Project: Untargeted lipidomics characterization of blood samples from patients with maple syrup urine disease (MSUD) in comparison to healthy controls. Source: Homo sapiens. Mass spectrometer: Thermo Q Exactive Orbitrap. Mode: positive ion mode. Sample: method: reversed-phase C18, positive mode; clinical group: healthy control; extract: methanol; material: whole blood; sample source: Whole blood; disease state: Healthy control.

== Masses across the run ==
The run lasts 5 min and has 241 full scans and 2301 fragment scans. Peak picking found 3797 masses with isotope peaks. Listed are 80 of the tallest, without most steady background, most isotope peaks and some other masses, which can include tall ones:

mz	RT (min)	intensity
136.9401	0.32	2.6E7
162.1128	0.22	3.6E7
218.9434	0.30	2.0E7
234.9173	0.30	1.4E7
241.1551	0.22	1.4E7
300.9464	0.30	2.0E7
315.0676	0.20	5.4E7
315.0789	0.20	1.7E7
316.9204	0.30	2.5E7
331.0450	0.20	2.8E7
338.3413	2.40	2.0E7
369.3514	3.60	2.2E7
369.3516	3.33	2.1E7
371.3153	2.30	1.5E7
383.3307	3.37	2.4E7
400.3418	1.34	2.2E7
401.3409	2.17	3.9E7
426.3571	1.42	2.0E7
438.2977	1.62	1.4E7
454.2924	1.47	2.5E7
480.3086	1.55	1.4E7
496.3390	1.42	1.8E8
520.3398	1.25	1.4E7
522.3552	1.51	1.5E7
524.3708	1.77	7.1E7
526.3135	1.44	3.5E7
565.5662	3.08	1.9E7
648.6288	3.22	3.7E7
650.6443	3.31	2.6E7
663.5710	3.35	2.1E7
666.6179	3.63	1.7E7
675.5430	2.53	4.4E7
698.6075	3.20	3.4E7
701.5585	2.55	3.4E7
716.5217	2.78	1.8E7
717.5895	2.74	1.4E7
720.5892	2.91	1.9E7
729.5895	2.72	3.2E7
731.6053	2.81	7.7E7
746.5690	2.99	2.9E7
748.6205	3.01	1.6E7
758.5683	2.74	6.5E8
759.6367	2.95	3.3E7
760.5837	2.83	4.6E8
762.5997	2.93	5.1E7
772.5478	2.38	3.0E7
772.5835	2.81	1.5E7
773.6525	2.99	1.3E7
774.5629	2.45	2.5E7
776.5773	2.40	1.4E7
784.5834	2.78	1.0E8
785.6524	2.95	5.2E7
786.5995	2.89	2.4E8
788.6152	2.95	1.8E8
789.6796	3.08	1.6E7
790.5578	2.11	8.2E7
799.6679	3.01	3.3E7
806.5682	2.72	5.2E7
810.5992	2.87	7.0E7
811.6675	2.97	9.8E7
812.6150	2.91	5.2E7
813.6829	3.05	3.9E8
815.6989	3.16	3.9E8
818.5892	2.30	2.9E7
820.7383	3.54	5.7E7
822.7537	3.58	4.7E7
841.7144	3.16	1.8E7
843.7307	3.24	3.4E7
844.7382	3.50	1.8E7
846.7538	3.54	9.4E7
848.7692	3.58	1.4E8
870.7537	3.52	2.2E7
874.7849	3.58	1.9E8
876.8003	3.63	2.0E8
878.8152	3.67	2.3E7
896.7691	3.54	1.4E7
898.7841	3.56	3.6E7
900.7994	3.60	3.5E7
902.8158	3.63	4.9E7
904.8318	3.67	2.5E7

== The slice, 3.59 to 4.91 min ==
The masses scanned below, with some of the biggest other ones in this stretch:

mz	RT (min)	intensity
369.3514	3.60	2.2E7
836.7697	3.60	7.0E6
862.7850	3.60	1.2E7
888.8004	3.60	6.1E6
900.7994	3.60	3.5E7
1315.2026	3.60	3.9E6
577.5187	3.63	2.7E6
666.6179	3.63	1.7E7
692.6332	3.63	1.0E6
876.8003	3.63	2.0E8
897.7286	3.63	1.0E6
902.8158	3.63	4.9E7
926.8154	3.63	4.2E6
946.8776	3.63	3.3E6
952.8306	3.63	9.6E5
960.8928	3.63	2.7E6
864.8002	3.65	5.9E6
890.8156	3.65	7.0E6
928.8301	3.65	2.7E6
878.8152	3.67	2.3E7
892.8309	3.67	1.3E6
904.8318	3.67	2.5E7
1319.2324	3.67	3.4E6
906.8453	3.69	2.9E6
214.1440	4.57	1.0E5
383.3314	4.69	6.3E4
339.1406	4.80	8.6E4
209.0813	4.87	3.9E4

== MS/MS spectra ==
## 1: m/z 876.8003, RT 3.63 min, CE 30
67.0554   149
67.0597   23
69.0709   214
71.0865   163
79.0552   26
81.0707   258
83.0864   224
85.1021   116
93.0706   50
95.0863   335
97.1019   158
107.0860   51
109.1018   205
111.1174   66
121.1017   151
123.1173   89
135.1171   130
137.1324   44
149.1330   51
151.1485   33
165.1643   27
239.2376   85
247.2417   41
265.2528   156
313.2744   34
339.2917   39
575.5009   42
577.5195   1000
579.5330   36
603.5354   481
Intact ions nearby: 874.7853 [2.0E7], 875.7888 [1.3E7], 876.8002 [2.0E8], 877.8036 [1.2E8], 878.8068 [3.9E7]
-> Assigned ions: 95.0863 C7H11+, 81.0707 C6H9+. Lipid: TG 52:2 (C55H102O6, [M+NH4]+).

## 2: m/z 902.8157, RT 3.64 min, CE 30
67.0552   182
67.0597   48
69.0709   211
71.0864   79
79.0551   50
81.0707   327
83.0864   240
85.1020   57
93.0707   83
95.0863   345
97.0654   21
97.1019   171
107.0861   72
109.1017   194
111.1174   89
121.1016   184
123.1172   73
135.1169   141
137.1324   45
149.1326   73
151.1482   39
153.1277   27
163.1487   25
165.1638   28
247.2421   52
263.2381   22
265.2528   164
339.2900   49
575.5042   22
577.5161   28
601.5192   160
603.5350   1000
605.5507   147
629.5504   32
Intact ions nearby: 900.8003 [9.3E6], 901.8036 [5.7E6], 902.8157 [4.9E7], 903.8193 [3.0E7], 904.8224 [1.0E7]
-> Lipid: TG 54:3 (C57H104O6, [M+NH4]+). Sum composition; the individual chains are not resolved.

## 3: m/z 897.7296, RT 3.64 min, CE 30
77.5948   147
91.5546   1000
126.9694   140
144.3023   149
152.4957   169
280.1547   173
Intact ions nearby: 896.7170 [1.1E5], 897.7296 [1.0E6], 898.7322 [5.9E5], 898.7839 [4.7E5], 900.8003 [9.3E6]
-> Elutes with scan 1, and together they fit one molecule, C55H102O6, as [M+NH4]+ there and [M+K]+ here. That would make the ion C55H102KO6+.

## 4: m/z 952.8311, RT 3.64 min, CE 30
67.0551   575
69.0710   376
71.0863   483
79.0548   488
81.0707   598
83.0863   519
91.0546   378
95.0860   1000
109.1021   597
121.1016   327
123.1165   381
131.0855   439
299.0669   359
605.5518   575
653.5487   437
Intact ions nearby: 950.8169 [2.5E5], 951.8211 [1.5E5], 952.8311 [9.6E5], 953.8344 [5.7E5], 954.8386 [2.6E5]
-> Peaks explained: 605.5518 C39H73O4+, 109.1021 C8H13+, 95.0860 C7H11+, 83.0863 C6H11+, 81.0707 C6H9+, 67.0551 C5H7+. Best ion formula, uncertain: C61H110NO6+.

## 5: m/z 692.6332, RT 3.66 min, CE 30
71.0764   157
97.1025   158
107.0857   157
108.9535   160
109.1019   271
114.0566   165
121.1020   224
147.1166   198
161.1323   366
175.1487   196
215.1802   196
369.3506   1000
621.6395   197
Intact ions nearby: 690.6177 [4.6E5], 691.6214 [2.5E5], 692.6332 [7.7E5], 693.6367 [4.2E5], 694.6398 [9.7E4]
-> Fragments: 175.1487 C13H19+, 121.1020 C9H13+, 109.1019 C8H13+. Ion formula C47H82NO2+; adduct and structure open.

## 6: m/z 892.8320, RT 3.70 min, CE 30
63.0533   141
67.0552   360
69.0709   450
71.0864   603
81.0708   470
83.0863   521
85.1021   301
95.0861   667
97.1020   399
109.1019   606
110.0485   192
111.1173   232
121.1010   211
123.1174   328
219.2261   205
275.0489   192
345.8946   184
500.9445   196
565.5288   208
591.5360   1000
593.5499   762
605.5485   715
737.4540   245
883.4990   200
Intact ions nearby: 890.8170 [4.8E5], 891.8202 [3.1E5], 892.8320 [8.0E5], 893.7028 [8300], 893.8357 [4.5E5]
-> Peaks explained: 591.5360 C38H71O4+, 109.1019 C8H13+, 95.0861 C7H11+, 83.0863 C6H11+, 81.0708 C6H9+, 71.0864 C5H11+. Best ion formula, uncertain: C56H110NO6+.

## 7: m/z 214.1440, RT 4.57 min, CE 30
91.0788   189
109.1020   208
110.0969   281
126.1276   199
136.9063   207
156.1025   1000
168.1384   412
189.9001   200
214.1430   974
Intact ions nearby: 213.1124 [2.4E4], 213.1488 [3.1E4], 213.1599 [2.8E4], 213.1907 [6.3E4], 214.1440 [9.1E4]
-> Losses from the precursor: CH2O2 to 168.1384. Small ions: 156.1025 C8H14NO2+, 110.0969 C7H12N+, 109.1020 C8H13+.

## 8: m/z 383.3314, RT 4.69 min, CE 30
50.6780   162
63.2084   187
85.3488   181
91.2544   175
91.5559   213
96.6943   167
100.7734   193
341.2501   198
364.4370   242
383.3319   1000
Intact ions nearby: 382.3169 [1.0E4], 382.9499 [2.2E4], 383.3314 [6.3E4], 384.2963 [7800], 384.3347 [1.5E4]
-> Best ion formula, uncertain: C27H43O+. This ion alone may not settle the call. Much of the strong signal is not assigned to this ion.

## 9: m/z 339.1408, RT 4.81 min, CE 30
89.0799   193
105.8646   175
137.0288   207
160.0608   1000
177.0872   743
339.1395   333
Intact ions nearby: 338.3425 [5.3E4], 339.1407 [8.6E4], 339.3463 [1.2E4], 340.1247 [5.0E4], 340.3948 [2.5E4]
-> Unknown.

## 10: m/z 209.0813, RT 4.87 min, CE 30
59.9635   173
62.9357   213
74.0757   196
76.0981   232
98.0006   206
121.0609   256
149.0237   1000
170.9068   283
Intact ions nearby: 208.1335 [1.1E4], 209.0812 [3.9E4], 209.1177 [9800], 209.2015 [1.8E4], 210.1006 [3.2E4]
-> Tentative formulas, best first: C11H13O4+, score 0.52. The spectrum may be mixed.

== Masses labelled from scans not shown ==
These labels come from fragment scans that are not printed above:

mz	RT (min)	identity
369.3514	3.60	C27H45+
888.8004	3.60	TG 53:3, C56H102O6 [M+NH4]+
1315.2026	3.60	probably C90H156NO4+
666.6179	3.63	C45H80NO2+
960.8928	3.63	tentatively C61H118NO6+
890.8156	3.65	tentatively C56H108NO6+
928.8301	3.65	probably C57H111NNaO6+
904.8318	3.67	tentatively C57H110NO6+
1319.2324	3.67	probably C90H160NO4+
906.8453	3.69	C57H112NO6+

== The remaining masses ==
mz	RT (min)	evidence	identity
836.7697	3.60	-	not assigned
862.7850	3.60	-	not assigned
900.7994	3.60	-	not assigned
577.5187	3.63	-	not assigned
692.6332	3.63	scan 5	probably C47H82NO2+
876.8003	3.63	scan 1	TG 52:2, C55H102O6 [M+NH4]+
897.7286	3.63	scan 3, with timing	probably [M+K]+ of the molecule that gives 876.8003 (TG 52:2)
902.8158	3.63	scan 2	TG 54:3, C57H104O6 [M+NH4]+
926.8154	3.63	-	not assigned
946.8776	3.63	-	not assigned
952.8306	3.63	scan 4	tentatively C61H110NO6+
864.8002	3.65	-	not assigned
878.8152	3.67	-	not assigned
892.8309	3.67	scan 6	tentatively C56H110NO6+
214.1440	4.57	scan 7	not assigned
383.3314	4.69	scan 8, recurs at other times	tentatively C27H43O+ (the spectrum may be mixed) (perhaps background, or a peak's tail)
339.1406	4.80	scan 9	not assigned
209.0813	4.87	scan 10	not assigned

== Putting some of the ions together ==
- At 3.63 min, 2 masses probably come from one molecule, TG 52:2 (C55H102O6): 876.8003 [M+NH4]+ and 897.7286 [M+K]+.